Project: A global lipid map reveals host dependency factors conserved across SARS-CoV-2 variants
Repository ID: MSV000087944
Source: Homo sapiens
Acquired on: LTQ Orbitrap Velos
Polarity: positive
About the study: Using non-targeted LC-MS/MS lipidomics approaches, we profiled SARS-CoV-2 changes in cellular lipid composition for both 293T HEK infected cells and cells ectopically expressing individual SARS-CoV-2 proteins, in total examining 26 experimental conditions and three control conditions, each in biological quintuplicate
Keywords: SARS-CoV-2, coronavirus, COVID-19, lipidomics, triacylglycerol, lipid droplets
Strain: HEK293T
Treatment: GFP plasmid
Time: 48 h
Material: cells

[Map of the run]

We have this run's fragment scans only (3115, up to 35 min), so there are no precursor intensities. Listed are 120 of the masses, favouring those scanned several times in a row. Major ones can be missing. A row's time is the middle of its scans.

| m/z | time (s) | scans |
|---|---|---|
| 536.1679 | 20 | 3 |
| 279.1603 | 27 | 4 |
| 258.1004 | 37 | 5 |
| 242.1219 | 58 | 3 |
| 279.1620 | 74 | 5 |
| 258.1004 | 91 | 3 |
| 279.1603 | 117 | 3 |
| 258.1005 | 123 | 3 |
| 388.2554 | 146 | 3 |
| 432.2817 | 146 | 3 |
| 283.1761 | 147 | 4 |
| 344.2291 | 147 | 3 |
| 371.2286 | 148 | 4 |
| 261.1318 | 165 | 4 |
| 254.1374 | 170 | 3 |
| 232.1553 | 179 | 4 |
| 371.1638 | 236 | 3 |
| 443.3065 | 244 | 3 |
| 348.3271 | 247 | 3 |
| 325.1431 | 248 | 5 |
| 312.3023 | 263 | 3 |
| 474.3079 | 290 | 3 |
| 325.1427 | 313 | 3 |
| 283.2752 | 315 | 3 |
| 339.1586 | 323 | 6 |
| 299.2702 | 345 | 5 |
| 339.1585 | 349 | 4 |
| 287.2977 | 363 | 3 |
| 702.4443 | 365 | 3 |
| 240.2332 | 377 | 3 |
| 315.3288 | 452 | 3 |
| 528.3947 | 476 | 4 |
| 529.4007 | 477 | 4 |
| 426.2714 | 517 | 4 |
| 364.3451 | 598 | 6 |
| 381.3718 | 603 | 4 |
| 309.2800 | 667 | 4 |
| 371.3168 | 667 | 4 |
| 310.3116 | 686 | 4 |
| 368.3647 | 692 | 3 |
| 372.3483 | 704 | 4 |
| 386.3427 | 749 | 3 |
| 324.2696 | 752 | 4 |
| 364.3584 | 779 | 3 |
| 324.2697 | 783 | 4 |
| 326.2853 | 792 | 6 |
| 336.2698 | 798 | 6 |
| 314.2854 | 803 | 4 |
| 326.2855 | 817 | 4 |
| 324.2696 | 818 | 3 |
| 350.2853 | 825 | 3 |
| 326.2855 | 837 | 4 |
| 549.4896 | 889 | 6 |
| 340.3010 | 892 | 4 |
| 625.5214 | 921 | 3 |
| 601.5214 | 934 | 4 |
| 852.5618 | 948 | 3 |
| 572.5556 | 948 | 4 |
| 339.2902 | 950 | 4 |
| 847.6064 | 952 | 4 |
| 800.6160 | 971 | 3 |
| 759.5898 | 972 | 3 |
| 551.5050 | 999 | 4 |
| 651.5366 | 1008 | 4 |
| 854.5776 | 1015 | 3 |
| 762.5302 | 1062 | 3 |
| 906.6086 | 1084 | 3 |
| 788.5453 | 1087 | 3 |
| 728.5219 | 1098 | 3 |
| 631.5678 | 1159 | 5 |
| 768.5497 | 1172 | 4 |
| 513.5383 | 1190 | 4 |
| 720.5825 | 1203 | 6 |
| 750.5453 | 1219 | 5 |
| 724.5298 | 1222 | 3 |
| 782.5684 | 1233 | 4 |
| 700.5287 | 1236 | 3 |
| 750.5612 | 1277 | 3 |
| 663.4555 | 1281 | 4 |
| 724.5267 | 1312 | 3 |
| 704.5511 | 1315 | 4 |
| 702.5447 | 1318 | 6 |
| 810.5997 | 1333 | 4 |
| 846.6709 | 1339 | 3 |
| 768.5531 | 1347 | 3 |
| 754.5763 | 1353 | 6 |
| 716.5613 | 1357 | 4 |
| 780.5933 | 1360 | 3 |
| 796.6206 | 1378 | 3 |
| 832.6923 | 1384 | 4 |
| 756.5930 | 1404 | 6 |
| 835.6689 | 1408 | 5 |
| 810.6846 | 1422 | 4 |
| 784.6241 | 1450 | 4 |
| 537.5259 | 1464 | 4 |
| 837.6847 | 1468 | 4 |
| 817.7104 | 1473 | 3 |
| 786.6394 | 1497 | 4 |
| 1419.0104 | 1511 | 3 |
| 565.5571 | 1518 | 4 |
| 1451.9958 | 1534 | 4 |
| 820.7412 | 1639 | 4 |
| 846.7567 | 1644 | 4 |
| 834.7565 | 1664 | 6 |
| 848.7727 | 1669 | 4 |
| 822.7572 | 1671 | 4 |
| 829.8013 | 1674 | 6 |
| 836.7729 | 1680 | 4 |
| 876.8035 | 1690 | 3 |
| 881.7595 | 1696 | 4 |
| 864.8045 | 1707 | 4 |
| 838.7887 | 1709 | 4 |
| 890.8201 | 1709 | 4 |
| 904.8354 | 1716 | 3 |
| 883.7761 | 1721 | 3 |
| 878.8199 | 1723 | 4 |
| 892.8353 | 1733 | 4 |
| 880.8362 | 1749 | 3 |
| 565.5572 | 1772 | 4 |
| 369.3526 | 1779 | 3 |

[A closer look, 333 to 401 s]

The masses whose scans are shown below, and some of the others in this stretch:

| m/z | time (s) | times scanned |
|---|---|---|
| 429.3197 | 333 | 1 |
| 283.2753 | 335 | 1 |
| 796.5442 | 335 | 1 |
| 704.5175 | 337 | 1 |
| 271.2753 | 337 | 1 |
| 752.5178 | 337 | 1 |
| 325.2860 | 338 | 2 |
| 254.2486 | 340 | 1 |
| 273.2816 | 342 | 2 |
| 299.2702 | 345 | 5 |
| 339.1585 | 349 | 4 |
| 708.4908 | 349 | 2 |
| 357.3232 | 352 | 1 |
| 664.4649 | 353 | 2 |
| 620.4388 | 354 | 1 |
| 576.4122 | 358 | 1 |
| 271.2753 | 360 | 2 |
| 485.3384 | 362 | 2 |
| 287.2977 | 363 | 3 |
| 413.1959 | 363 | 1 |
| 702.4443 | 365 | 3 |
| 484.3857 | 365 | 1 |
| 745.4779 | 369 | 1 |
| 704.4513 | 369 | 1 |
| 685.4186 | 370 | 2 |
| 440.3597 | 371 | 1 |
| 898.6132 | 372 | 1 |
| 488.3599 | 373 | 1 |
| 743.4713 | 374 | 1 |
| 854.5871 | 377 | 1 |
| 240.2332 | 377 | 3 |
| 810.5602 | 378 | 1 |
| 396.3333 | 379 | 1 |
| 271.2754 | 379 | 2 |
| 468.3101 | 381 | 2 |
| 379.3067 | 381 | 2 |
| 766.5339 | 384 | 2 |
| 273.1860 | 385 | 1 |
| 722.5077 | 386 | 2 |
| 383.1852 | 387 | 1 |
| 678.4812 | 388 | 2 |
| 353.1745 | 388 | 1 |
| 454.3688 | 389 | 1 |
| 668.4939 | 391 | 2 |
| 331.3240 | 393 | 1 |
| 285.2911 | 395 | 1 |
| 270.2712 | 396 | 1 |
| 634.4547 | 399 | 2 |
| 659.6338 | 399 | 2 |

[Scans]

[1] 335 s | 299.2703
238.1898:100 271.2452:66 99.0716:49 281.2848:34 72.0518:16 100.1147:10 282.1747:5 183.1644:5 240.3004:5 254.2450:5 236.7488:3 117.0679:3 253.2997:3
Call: Tentative composition C17H35N2O2+. A better scan would help confirm this. Some main peaks are unassigned, so the spectrum may be mixed.

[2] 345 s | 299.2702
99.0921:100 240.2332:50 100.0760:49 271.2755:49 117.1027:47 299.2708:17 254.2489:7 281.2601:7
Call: Likely formula C17H34N2O2 ([M+H]+, ion C17H35N2O2+). (p = 0.94).
Structure candidates for C17H34N2O2 [M+H]+, most likely first:
  CCCCCCCCCCCC(=O)NCCCN(C)C=O (in silico) 0.08
  CCCCCCCCCCCC(=O)NCCCCNC=O (in silico) 0.03
  other 0.89

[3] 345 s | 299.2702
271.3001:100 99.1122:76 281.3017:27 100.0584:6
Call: Ion formula C17H35N2O2+; adduct and structure open. A better scan would help confirm this. Some main peaks are unassigned, so the spectrum may be mixed.

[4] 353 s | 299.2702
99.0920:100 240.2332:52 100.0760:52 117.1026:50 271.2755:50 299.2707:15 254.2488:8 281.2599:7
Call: Peaks explained: 240.2332 C15H30NO+, 117.1026 C5H13N2O+, 100.0760 C5H10NO+, 99.0920 C5H11N2+. Likely formula C17H34N2O2 ([M+H]+, ion C17H35N2O2+). (p = 0.94).
Structure candidates for C17H34N2O2 [M+H]+, most likely first:
  CCCCCCCCCCCC(=O)NCCCN(C)C=O (in silico) 0.08
  CCCCCCCCCCCC(=O)NCCCCNC=O (in silico) 0.03
  other 0.89

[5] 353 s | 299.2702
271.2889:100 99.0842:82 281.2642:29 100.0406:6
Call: Ion formula C17H35N2O2+; adduct and structure open. A better scan would help confirm this. Some main peaks are unassigned, so the spectrum may be mixed.

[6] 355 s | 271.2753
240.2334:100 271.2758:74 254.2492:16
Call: [M+H]+ of C16H34N2O; a weak lead is N-[3-(methylamino)propyl]dodecanamide, CCCCCCCCCCCC(=O)NCCCNC or something close to it. (p = 0.67)

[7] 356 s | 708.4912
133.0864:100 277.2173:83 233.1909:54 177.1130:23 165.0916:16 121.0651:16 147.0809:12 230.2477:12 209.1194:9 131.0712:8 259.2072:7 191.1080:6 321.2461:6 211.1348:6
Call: Likely formula C36H66O12 ([M+NH4]+, ion C36H70NO12+). (p = 0.89).
Structure candidates for C36H66O12 [M+NH4]+, most likely first:
  Octoxynol-11, CC(C)(C)CC(C)(C)c1ccc(OCCOCCOCCOCCOCCOCCOCCOCCOCCOCCOCCO)cc1 0.44
  CCCCCCCCc1ccc(OCCOCCOCCOCCOCCOCCOCCOCCOCCOCCOCCO)cc1 0.20
  other 0.36

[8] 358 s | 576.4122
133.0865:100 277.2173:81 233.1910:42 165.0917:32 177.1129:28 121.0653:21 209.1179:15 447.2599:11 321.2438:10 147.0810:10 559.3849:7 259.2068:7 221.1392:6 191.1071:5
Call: [M+NH4]+ of C30H54O9; best candidate, uncertain: Anapoe-X-114, CC(C)(C)CC(C)(C)c1ccc(OCCOCCOCCOCCOCCOCCOCCOCCO)cc1. (p = 0.61).
Structure candidates for C30H54O9 [M+NH4]+, most likely first:
  Anapoe-X-114, CC(C)(C)CC(C)(C)c1ccc(OCCOCCOCCOCCOCCOCCOCCOCCO)cc1 0.61
  other 0.39

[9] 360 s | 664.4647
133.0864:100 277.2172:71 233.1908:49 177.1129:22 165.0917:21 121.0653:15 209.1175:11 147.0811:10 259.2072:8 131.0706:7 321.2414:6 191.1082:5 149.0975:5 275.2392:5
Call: Likely formula C34H62O11 ([M+NH4]+, ion C34H66NO11+). (p = 0.97).
Structure candidates for C34H62O11 [M+NH4]+, most likely first:
  Oxtoxynol-10, CC(C)(C)CC(C)(C)c1ccc(OCCOCCOCCOCCOCCOCCOCCOCCOCCOCCO)cc1 0.47
  CCCCCCCCc1ccc(OCCOCCOCCOCCOCCOCCOCCOCCOCCOCCO)cc1 0.09
  CCCCCC(C)(C)c1ccc(OCCOCCOCCOCCOCCOCCOCCOCCOCCOCCO)cc1 0.03
  other 0.41

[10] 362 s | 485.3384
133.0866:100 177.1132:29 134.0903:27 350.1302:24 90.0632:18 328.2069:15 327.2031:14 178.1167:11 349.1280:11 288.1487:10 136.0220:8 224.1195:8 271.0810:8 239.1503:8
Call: Tentative composition C29H45N2O4+. A better scan would help confirm this. (p = 0.75)

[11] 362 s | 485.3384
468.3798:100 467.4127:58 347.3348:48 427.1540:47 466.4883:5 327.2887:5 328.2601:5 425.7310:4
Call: Tentative composition C29H45N2O4+. A better scan would help confirm this. Some main peaks are unassigned, so the spectrum may be mixed.

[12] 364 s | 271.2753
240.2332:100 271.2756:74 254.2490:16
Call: Peaks explained: 254.2490 C16H32NO+, 240.2332 C15H30NO+. Likely formula C16H34N2O ([M+H]+, ion C16H35N2O+). (p = 0.99).
Structure candidates for C16H34N2O [M+H]+, most likely first:
  N-[3-(methylamino)propyl]dodecanamide, CCCCCCCCCCCC(=O)NCCCNC 0.08
  N-(3-aminopropyl)-N-methyldodecanamide, CCCCCCCCCCCC(=O)N(C)CCCN 0.06
  other 0.86

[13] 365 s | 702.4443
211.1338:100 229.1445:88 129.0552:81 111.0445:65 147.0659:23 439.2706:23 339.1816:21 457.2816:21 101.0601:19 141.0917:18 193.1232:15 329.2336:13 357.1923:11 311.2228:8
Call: Fragments: 229.1445 C12H21O4+, 211.1338 C12H19O3+, 129.0552 C6H9O3+, 111.0445 C6H7O2+. Likely formula C36H60O12 ([M+NH4]+, ion C36H64NO12+). (p = 0.77)

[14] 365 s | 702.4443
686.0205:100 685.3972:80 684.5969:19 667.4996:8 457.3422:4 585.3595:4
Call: Tentative composition C36H64NO12+. A better scan would help confirm this. Some main peaks are unassigned, so the spectrum may be mixed.

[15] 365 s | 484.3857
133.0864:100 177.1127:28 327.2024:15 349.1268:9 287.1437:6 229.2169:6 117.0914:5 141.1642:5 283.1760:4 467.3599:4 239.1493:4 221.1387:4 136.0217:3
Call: [M+NH4]+ of C24H50O8; a weak lead is CCCCCCCCCCOCCOCCOCCOCCOCCOCCOCCO or something close to it. (p = 0.55)

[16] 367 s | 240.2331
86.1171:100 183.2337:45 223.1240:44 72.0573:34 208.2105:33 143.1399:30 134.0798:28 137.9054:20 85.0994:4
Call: Tentative composition C15H30NO+. A better scan would help confirm this. Some main peaks are unassigned, so the spectrum may be mixed.

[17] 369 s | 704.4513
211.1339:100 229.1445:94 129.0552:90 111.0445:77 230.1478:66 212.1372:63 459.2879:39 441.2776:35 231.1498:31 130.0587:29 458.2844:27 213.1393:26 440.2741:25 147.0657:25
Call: Tentative composition C36H64NO12+. What was isolated is the M+2 isotope of that ion. (p = 0.61)

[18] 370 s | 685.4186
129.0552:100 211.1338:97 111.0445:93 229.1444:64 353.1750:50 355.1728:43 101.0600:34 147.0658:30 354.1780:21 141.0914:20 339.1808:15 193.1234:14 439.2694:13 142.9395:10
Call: Elutes with scan 13, and together they fit one molecule, C36H60O12, as [M+NH4]+ there and [M+H]+ here. The ion is then C36H61O12+.
Structure candidates for C36H60O12 [M+H]+, most likely first:
  O=C1CCCCC(=O)OCCCCCCOC(=O)CCCCC(=O)OCCCCCCOC(=O)CCCCC(=O)OCCCCCCO1 (in silico) 0.13
  other 0.87

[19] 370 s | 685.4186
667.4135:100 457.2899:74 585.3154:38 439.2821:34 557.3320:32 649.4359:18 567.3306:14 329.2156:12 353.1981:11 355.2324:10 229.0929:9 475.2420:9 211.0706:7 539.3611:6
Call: Appears at about the same time as scan 13, and together they fit one molecule, C36H60O12, as [M+NH4]+ there and [M+H]+ here. That would make the ion C36H61O12+.

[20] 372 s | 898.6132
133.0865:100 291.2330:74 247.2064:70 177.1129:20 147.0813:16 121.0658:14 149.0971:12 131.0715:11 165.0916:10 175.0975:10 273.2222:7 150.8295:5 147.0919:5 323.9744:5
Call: [M+NH4]+ of C45H84O16; a weak lead is CCCCCCCCCc1ccc(OCCOCCOCCOCCOCCOCCOCCOCCOCCOCCOCCOCCOCCOCCOCCO)cc1 or something close to it. (p = 0.51).
Structure candidates for C45H84O16 [M+NH4]+, most likely first:
  CCCCCCCCCc1ccc(OCCOCCOCCOCCOCCOCCOCCOCCOCCOCCOCCOCCOCCOCCOCCO)cc1 0.25
  CCCCCC(C)(CC)c1ccc(OCCOCCOCCOCCOCCOCCOCCOCCOCCOCCOCCOCCOCCOCCOCCO)cc1 0.04
  other 0.71

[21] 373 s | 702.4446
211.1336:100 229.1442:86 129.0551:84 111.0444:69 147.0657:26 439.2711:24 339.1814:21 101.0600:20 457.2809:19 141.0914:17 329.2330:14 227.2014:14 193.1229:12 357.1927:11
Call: Likely formula C36H60O12 ([M+NH4]+, ion C36H64NO12+). (p = 0.77)

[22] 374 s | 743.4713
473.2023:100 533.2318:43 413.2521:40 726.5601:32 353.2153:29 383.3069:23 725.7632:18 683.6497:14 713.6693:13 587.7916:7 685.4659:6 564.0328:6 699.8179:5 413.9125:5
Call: Tentative composition C38H67N2O12+. Another ion of the same compound would help confirm this.

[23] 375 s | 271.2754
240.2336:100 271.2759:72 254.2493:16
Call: [M+H]+ of C16H34N2O; a weak lead is N-[3-(methylamino)propyl]dodecanamide, CCCCCCCCCCCC(=O)NCCCNC or something close to it. (p = 0.67)

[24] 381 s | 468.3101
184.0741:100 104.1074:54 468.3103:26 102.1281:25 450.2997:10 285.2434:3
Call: Lipid: LPC 14:0 (C22H46NO7P, [M+H]+).

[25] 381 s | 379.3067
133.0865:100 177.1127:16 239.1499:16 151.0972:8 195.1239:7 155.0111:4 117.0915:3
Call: [M+H]+ of C20H42O6; a weak lead is 2-[2-[2-[2-(2-decoxyethoxy)ethoxy]ethoxy]ethoxy]ethanol, CCCCCCCCCCOCCOCCOCCOCCOCCO or something close to it. (p = 0.58) Class: Organooxygen compounds.

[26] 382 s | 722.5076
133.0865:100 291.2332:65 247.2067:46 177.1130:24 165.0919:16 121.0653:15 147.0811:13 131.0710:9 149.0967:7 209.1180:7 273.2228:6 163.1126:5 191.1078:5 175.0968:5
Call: Fragments: 291.2332 C19H31O2+, 247.2067 C17H27O+, 177.1130 C8H17O4+, 133.0865 C6H13O3+. [M+NH4]+ of C37H68O12; a weak lead is CCCCCCCCCc1ccc(OCCOCCOCCOCCOCCOCCOCCOCCOCCOCCOCCO)cc1 or something close to it. (p = 0.53). Class: Phenol ethers.
Structure candidates for C37H68O12 [M+NH4]+, most likely first:
  CCCCCCCCCc1ccc(OCCOCCOCCOCCOCCOCCOCCOCCOCCOCCOCCO)cc1 0.39
  CCCCCCC(C)(C)c1ccc(OCCOCCOCCOCCOCCOCCOCCOCCOCCOCCOCCO)cc1 0.05
  CCC(C)CCC(CC)c1ccc(OCCOCCOCCOCCOCCOCCOCCOCCOCCOCCOCCO)cc1 0.05
  CCCCCC(C)(CC)c1ccc(OCCOCCOCCOCCOCCOCCOCCOCCOCCOCCOCCO)cc1 0.04
  other 0.47

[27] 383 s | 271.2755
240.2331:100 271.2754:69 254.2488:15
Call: Assigned ions: 254.2488 C16H32NO+, 240.2331 C15H30NO+. [M+H]+ of C16H34N2O; a weak lead is N-[3-(methylamino)propyl]dodecanamide, CCCCCCCCCCCC(=O)NCCCNC or something close to it. (p = 0.67)

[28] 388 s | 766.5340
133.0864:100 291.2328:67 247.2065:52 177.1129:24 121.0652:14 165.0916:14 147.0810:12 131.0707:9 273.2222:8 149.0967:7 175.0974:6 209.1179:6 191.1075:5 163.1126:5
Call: [M+NH4]+ of C39H72O13; a weak lead is CCCCCCCCCc1ccc(OCCOCCOCCOCCOCCOCCOCCOCCOCCOCCOCCOCCO)cc1 or something close to it. (p = 0.53).
Structure candidates for C39H72O13 [M+NH4]+, most likely first:
  CCCCCCCCCc1ccc(OCCOCCOCCOCCOCCOCCOCCOCCOCCOCCOCCOCCO)cc1 0.36
  CCC(C)CCC(CC)c1ccc(OCCOCCOCCOCCOCCOCCOCCOCCOCCOCCOCCOCCO)cc1 0.04
  CCCCCCC(C)(C)c1ccc(OCCOCCOCCOCCOCCOCCOCCOCCOCCOCCOCCOCCO)cc1 0.03
  other 0.57

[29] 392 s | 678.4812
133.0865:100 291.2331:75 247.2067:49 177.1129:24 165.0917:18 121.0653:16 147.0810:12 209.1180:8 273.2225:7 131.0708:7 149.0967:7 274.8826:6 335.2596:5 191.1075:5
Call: [M+NH4]+ of C35H64O11; a weak lead is CCCCCCCCCc1ccc(OCCOCCOCCOCCOCCOCCOCCOCCOCCOCCO)cc1 or something close to it. (p = 0.53). Class: Phenol ethers.
Structure candidates for C35H64O11 [M+NH4]+, most likely first:
  CCCCCCCCCc1ccc(OCCOCCOCCOCCOCCOCCOCCOCCOCCOCCO)cc1 0.34
  CC(C)CC(C)CC(C)c1ccc(OCCOCCOCCOCCOCCOCCOCCOCCOCCOCCO)cc1 0.06
  CCC(C)CCC(CC)c1ccc(OCCOCCOCCOCCOCCOCCOCCOCCOCCOCCO)cc1 0.06
  CCCCCCC(C)(C)c1ccc(OCCOCCOCCOCCOCCOCCOCCOCCOCCOCCO)cc1 0.04
  CC(C)CCCCCCc1ccc(OCCOCCOCCOCCOCCOCCOCCOCCOCCOCCO)cc1 0.03
  other 0.47

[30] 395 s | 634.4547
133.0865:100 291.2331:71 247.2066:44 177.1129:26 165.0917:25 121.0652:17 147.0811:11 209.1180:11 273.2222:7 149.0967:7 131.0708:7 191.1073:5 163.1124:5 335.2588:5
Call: Fragments: 291.2331 C19H31O2+, 247.2066 C17H27O+, 177.1129 C8H17O4+, 165.0917 C10H13O2+, 133.0865 C6H13O3+, 121.0652 C8H9O+. [M+NH4]+ of C33H60O10; best candidate, uncertain: Nonoxynol-9, CCCCCCCCCc1ccc(OCCOCCOCCOCCOCCOCCOCCOCCOCCO)cc1. (p = 0.52).
Structure candidates for C33H60O10 [M+NH4]+, most likely first:
  Nonoxynol-9, CCCCCCCCCc1ccc(OCCOCCOCCOCCOCCOCCOCCOCCOCCO)cc1 0.52
  CCC(C)CCC(CC)c1ccc(OCCOCCOCCOCCOCCOCCOCCOCCOCCO)cc1 0.07
  CCC(C)CC(C)(CC)c1ccc(OCCOCCOCCOCCOCCOCCOCCOCCOCCO)cc1 0.06
  CCCCCCC(C)(C)c1ccc(OCCOCCOCCOCCOCCOCCOCCOCCOCCO)cc1 0.05
  other 0.30

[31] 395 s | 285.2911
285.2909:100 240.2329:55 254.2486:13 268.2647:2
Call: Likely formula C17H36N2O ([M+H]+, ion C17H37N2O+). (p = 0.90).
Structure candidates for C17H36N2O [M+H]+, most likely first:
  N-[3-(Dimethylamino)propyl]dodecanamide, CCCCCCCCCCCC(=O)NCCCN(C)C 0.42
  N-[2-(dimethylamino)ethyl]tridecanamide, CCCCCCCCCCCCC(=O)NCCN(C)C 0.06
  other 0.52

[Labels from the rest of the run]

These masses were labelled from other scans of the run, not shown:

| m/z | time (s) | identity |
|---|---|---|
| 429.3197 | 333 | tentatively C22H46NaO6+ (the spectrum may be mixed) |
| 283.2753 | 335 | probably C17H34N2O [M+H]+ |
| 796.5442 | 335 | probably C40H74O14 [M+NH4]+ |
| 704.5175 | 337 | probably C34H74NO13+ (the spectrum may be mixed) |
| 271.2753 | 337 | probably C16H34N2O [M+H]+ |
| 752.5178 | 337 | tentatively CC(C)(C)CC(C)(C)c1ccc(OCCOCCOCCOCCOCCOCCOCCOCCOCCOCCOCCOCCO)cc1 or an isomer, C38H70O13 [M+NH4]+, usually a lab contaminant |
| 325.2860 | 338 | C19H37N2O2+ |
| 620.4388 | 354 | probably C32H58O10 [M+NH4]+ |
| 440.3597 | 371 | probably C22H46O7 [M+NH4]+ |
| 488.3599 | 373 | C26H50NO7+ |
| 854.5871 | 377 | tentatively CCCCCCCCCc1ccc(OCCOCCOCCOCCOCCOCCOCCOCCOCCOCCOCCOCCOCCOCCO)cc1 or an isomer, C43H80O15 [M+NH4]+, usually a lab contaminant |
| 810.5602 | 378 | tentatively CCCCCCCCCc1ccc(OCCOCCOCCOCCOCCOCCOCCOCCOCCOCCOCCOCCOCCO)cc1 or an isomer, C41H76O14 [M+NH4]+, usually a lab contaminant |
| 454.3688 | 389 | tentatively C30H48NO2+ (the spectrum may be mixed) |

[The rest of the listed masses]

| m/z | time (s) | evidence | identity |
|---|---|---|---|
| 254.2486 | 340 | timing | probably [M+H-NH3]+ of the molecule that gives 271.2753 (C16H34N2O) |
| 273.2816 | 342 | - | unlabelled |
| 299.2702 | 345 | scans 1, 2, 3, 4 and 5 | probably C17H34N2O2 [M+H]+ |
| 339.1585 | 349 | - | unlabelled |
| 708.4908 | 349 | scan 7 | probably C36H66O12 [M+NH4]+ |
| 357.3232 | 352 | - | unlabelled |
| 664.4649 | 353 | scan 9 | probably C34H62O11 [M+NH4]+ |
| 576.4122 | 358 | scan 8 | tentatively Anapoe-X-114, C30H54O9 [M+NH4]+, usually a lab contaminant |
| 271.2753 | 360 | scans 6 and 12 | tentatively N-[3-(methylamino)propyl]dodecanamide or an isomer, C16H34N2O [M+H]+, usually a lab contaminant |
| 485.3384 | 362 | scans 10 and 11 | tentatively C29H45N2O4+ |
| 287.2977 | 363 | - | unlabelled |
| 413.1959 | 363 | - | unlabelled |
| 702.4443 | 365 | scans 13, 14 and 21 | probably C36H60O12 [M+NH4]+ |
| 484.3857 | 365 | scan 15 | tentatively CCCCCCCCCCOCCOCCOCCOCCOCCOCCOCCO or an isomer, C24H50O8 [M+NH4]+, usually a lab contaminant |
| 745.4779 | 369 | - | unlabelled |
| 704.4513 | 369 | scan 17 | perhaps an isotope peak of C36H64NO12+ |
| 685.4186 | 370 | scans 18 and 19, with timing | probably [M+H]+ of the molecule that gives 702.4443 (C36H60O12) |
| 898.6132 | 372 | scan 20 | tentatively CCCCCCCCCc1ccc(OCCOCCOCCOCCOCCOCCOCCOCCOCCOCCOCCOCCOCCOCCOCCO)cc1 or an isomer, C45H84O16 [M+NH4]+, usually a lab contaminant |
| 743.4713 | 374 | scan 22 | tentatively C38H67N2O12+ |
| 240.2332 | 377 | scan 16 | tentatively C15H30NO+ (the spectrum may be mixed) |
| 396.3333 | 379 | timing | probably [M+NH4]+ of the molecule that gives 379.3067 (C20H42O6), usually a lab contaminant |
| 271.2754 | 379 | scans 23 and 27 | tentatively N-[3-(methylamino)propyl]dodecanamide or an isomer, C16H34N2O [M+H]+, usually a lab contaminant |
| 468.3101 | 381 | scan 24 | LPC 14:0, C22H46NO7P [M+H]+ |
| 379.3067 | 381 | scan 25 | tentatively 2-[2-[2-[2-(2-decoxyethoxy)ethoxy]ethoxy]ethoxy]ethanol or an isomer, C20H42O6 [M+H]+, usually a lab contaminant |
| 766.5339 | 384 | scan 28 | tentatively CCCCCCCCCc1ccc(OCCOCCOCCOCCOCCOCCOCCOCCOCCOCCOCCOCCO)cc1 or an isomer, C39H72O13 [M+NH4]+, usually a lab contaminant |
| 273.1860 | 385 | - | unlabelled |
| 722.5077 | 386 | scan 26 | tentatively CCCCCCCCCc1ccc(OCCOCCOCCOCCOCCOCCOCCOCCOCCOCCOCCO)cc1 or an isomer, C37H68O12 [M+NH4]+, usually a lab contaminant |
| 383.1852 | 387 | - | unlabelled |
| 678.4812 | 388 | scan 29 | tentatively CCCCCCCCCc1ccc(OCCOCCOCCOCCOCCOCCOCCOCCOCCOCCO)cc1 or an isomer, C35H64O11 [M+NH4]+, usually a lab contaminant |
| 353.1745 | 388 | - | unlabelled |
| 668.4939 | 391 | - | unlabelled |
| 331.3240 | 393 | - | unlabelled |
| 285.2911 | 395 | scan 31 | probably C17H36N2O [M+H]+ |
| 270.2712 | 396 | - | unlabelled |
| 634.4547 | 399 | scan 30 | tentatively Nonoxynol-9, C33H60O10 [M+NH4]+, usually a lab contaminant |
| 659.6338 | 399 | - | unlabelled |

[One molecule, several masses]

- At 337 s, 2 masses probably come from one molecule, C16H34N2O: 271.2753 [M+H]+ and 254.2486 [M+H-NH3]+.
- At 365 s, 2 masses probably come from one molecule, C36H60O12: 702.4443 [M+NH4]+ and 685.4186 [M+H]+.
- At 381 s, 2 masses probably come from one molecule, tentatively 2-[2-[2-[2-(2-decoxyethoxy)ethoxy]ethoxy]ethoxy]ethanol or an isomer (C20H42O6), usually a lab contaminant: 379.3067 [M+H]+ and 396.3333 [M+NH4]+.